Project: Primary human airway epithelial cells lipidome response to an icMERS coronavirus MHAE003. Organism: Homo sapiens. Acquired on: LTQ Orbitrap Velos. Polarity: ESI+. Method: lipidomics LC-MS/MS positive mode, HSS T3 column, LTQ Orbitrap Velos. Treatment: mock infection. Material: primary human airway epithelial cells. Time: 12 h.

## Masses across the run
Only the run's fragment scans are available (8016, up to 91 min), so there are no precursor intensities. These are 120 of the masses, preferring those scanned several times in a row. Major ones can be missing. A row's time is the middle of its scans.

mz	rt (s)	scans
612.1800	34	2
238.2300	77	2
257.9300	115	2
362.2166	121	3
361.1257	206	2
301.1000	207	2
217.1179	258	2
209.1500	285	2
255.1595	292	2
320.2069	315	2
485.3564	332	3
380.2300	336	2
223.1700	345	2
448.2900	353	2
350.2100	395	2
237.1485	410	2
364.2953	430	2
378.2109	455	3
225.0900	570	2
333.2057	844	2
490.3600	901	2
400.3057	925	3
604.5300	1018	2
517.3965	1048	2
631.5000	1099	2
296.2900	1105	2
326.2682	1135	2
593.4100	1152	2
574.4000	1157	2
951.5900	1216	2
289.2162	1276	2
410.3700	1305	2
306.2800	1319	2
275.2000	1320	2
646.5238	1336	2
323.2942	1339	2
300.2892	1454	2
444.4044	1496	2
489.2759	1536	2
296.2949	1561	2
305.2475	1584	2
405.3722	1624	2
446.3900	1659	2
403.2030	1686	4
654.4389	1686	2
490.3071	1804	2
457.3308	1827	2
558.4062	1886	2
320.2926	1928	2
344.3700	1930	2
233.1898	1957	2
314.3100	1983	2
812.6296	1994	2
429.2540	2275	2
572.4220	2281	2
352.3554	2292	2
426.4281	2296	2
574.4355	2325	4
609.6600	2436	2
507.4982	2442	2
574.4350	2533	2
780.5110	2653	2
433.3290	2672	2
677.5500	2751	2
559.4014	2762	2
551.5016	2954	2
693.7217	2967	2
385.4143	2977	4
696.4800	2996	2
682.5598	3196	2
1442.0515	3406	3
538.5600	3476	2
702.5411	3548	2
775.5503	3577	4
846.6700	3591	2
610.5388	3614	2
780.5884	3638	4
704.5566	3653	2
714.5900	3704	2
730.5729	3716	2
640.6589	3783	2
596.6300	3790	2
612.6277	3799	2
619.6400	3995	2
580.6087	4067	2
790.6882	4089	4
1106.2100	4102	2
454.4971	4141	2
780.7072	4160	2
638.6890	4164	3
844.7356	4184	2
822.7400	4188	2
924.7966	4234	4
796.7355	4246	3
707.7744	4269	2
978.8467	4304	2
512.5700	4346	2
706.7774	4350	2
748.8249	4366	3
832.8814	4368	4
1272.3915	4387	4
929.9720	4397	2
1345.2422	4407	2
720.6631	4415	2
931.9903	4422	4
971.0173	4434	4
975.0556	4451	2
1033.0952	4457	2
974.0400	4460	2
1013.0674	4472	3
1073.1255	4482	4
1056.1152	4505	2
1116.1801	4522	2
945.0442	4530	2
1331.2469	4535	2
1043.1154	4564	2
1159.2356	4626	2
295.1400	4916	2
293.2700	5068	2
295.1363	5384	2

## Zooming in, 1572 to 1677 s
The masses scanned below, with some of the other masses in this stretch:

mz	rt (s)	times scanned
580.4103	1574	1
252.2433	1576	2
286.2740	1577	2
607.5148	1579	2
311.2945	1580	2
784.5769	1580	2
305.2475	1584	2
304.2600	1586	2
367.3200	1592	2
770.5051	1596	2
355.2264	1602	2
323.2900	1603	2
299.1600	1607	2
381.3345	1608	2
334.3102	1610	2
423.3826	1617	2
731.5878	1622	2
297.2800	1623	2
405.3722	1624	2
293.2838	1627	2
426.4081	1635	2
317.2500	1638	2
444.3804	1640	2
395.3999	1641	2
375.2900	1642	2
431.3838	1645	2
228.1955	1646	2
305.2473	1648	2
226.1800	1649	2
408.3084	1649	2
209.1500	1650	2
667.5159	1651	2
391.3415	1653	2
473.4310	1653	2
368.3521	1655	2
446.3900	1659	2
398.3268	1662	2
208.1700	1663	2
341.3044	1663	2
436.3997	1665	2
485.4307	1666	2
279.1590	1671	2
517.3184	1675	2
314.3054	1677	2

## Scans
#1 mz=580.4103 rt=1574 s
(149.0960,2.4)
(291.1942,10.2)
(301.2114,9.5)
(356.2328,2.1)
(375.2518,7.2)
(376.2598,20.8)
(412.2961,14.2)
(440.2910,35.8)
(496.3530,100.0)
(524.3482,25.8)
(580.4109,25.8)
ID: Ion formula probably C35H54N3O4+.
Peak formulas, by exact mass: 291.1942: C18H27O3+ | 301.2114: C15H29N2O4+ | 375.2518: C23H35O4+ | 376.2598: C21H34N3O3+ | 412.2961: C25H38N3O2+ | 440.2910: C26H38N3O3+ | 496.3530: C30H46N3O3+ loss of C5H8O | 524.3482: C31H46N3O4+ loss of C4H8 | 580.4109: C35H54N3O4+ precursor

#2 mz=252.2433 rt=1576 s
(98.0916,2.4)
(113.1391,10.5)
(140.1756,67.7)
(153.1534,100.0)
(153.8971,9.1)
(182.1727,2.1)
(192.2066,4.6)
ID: Ion formula C15H30N3+; adduct and structure open. A better scan would help confirm this. Some main peaks are unassigned, so the spectrum may be mixed.

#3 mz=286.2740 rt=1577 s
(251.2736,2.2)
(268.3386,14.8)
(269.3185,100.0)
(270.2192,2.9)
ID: Ion formula probably C17H36NO2+. Some main peaks are unassigned, so the spectrum may be mixed.

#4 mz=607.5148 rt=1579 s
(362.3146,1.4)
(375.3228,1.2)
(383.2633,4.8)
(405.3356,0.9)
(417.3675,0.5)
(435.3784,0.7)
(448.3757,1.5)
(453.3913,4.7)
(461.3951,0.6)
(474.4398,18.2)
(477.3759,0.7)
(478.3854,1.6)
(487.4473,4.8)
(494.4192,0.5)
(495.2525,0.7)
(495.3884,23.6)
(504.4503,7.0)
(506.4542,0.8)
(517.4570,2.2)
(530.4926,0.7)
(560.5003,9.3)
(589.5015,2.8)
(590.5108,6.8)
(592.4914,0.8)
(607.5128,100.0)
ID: Likely inorganic or metal-containing ion. A better scan would help confirm this.

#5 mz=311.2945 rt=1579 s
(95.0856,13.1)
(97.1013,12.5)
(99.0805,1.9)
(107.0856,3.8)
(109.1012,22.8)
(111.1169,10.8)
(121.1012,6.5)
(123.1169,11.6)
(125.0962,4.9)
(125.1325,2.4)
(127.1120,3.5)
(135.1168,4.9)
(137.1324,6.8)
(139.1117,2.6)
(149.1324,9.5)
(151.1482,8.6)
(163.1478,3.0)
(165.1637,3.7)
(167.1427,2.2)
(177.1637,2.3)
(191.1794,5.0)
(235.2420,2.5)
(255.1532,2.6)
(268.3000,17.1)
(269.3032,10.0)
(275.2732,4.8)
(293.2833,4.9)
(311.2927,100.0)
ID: Ion C20H39O2+, likely [M+H]+ of C20H38O2; structure open.
Peak formulas, by exact mass: 95.0856: C7H11+ | 97.1013: C7H13+ | 99.0805: C6H11O+ | 107.0856: C8H11+ | 109.1012: C8H13+ | 111.1169: C8H15+ | 121.1012: C9H13+ | 123.1169: C9H15+ | 125.0962: C8H13O+ | 125.1325: C9H17+ | 127.1120: C8H15O+ | 135.1168: C10H15+ | 137.1324: C10H17+ | 139.1117: C9H15O+ | 149.1324: C11H17+ | 151.1482: C11H19+ | 163.1478: C12H19+ | 165.1637: C12H21+ | 167.1427: C11H19O+ | 235.2420: C17H31+ loss of C3H8O2 | 275.2732: C20H35+ loss of 2 H2O | 293.2833: C20H37O+ loss of H2O | 311.2927: C20H39O2+ precursor

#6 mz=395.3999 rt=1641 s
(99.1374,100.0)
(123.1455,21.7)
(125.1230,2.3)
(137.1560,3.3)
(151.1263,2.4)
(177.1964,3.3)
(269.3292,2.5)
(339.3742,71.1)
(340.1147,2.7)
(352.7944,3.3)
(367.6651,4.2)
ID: Ion formula probably C25H51N2O+. A better scan would help confirm this. Some main peaks are unassigned, so the spectrum may be mixed.

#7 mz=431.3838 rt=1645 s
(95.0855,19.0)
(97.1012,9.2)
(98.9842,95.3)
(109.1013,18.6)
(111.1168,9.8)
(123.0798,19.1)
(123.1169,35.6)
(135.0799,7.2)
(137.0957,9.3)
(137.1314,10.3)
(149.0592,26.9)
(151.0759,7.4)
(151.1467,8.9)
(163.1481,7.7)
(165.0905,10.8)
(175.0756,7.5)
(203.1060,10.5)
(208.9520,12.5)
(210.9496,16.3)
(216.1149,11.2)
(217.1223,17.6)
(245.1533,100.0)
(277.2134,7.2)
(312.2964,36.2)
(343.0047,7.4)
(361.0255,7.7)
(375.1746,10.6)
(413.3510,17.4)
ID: Small ions: 163.1481 C12H19+, 123.1169 C9H15+, 111.1168 C8H15+, 109.1013 C8H13+, 97.1012 C7H13+, 95.0855 C7H11+. No formula scored well. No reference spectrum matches.

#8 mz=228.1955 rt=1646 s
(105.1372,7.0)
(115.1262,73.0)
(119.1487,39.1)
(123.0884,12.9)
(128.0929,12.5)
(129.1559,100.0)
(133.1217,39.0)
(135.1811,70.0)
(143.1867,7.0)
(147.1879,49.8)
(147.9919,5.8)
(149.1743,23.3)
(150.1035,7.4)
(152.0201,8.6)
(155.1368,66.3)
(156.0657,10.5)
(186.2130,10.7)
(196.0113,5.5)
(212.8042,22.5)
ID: Ion formula C13H26NO2+; adduct and structure open. Some main peaks are unassigned, so the spectrum may be mixed.

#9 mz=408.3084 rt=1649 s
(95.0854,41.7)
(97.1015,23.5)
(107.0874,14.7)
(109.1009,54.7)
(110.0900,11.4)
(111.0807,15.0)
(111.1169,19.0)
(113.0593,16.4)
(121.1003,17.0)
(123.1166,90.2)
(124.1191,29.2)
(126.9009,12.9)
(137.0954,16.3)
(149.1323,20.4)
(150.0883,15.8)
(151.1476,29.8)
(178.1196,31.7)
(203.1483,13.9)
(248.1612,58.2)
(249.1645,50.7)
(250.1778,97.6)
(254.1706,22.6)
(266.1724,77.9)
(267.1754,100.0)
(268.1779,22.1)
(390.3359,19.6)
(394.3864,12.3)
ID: Ion formula probably C24H42NO4+. A better scan would help confirm this.

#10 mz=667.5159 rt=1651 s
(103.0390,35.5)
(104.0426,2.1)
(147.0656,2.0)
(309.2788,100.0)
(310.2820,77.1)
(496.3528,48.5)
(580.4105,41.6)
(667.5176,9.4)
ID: Likely inorganic or metal-containing ion. A better scan would help confirm this.

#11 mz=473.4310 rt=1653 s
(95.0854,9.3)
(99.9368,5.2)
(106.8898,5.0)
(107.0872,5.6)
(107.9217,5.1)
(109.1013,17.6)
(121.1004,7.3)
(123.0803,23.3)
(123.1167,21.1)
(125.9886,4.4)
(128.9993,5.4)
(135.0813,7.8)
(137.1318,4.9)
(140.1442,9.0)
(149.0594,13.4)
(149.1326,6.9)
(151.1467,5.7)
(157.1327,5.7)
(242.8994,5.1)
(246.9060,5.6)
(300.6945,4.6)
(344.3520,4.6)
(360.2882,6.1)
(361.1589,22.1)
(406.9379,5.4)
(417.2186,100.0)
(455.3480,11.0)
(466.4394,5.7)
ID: Small ions: 149.1326 C11H17+, 140.1442 C9H18N+, 135.0813 C9H11O+, 123.1167 C9H15+, 109.1013 C8H13+, 95.0854 C7H11+. No formula scored well. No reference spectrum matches.

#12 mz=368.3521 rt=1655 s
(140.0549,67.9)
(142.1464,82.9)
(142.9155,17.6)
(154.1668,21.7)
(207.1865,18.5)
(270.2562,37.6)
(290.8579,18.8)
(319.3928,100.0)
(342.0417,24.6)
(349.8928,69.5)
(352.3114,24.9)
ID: Ion formula probably C23H46NO2+. A better scan would help confirm this. Some main peaks are unassigned, so the spectrum may be mixed.

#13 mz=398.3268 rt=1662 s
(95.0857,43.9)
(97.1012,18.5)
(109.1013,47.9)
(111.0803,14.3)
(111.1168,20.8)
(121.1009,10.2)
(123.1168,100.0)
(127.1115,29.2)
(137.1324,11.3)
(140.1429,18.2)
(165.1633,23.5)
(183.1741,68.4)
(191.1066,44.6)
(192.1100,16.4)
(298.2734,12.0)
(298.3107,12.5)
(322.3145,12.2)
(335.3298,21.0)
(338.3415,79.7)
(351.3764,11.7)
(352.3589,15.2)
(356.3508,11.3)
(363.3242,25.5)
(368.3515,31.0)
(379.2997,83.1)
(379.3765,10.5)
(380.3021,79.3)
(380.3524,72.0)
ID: Small ions: 165.1633 C12H21+, 140.1429 C9H18N+, 137.1324 C10H17+, 123.1168 C9H15+, 121.1009 C9H13+, 111.1168 C8H15+, 109.1013 C8H13+, 97.1012 C7H13+, 95.0857 C7H11+. No formula scored well. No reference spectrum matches.

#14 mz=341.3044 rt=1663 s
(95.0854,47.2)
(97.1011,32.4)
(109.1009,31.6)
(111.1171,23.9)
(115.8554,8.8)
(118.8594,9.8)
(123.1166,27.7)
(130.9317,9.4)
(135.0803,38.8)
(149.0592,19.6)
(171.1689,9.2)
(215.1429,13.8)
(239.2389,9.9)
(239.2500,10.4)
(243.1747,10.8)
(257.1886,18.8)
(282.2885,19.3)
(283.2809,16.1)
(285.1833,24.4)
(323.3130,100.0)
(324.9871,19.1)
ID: Ion formula probably C21H41O3+.

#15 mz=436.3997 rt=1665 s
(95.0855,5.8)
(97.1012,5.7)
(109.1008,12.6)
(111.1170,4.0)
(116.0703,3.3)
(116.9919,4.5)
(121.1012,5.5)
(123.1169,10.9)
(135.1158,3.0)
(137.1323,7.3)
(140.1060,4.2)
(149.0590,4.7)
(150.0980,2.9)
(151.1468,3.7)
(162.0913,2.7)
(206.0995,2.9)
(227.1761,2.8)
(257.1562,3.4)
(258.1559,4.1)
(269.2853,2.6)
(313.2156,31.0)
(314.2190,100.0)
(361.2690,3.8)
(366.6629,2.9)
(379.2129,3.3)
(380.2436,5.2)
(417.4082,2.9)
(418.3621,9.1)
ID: Small ions: 137.1323 C10H17+, 123.1169 C9H15+, 121.1012 C9H13+, 109.1008 C8H13+, 97.1012 C7H13+, 95.0855 C7H11+. No formula scored well. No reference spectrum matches.

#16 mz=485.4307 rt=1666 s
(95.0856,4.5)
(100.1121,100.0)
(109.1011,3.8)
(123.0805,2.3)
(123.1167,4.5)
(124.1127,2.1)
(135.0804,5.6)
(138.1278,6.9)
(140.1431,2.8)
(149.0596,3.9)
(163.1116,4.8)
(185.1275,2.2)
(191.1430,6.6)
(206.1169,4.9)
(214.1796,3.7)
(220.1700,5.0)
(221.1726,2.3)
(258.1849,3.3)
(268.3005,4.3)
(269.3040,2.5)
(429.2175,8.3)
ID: Candidate ion formulas, none certain: C28H57N2O4+ 0.54. If C28H57N2O4+: fragment formulas: 268.3005 C18H38N+, 220.1700 C14H22NO+, 206.1169 C12H16NO2+, 191.1430 C13H19O+, 163.1116 C11H15O+, 138.1278 C9H16N+, 135.0804 C9H11O+, 123.1167 C9H15+, 100.1121 C6H14N+, 95.0856 C7H11+. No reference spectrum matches.

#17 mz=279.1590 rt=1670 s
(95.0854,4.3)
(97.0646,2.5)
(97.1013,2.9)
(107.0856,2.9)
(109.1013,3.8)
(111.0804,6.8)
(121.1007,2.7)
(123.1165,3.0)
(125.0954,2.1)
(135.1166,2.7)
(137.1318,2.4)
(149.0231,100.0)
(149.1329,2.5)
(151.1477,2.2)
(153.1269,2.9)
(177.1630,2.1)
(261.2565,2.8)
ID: Ion C16H23O4+, likely [M+H]+ of C16H22O4; structure open.
Peak formulas, by exact mass: 95.0854: C7H11+ | 111.0804: C7H11O+ | 149.0231: C8H5O3+

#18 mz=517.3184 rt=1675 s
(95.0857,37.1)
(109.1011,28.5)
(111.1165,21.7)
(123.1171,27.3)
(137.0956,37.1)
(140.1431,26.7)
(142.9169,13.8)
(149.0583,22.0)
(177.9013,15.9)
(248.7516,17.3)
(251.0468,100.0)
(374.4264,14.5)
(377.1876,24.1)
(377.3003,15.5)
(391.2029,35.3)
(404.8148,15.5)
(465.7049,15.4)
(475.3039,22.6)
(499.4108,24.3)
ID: Small ions: 140.1431 C9H18N+, 123.1171 C9H15+, 111.1165 C8H15+, 109.1011 C8H13+, 95.0857 C7H11+. No formula scored well. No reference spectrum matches.

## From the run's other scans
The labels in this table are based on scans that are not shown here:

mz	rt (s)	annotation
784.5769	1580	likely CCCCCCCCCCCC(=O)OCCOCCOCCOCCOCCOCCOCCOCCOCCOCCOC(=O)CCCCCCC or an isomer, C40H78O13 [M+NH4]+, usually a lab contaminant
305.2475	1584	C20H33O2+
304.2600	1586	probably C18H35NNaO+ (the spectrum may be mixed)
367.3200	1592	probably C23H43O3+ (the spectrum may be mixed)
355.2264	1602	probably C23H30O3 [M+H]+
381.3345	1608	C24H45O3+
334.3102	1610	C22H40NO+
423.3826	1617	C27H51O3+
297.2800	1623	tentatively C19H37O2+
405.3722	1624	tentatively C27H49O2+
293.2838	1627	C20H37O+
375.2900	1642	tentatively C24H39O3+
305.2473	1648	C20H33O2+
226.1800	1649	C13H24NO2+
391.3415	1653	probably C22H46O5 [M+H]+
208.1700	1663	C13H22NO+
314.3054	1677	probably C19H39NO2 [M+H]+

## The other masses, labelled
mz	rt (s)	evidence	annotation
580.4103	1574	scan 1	tentatively C35H54N3O4+
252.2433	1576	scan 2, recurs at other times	probably C15H30N3+ (the spectrum may be mixed) (perhaps background, or a peak's tail)
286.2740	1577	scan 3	tentatively C17H36NO2+ (the spectrum may be mixed)
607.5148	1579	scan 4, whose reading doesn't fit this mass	no label
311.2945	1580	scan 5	probably C20H38O2 [M+H]+
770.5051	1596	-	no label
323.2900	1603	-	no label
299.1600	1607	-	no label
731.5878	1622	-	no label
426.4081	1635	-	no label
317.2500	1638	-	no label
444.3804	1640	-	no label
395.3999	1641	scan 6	tentatively C25H51N2O+ (the spectrum may be mixed)
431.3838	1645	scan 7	no label
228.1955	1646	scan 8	probably C13H26NO2+ (the spectrum may be mixed)
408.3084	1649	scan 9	tentatively C24H42NO4+
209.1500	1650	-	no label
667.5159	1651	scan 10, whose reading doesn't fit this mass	no label
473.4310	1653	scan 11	no label
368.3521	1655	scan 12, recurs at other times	tentatively C23H46NO2+ (the spectrum may be mixed) (perhaps background, or a peak's tail)
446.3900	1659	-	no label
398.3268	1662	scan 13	no label
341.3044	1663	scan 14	tentatively C21H41O3+
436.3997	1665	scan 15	no label
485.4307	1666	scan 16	no label
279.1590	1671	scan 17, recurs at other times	probably C16H22O4 [M+H]+ (perhaps background, or a peak's tail)
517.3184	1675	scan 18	no label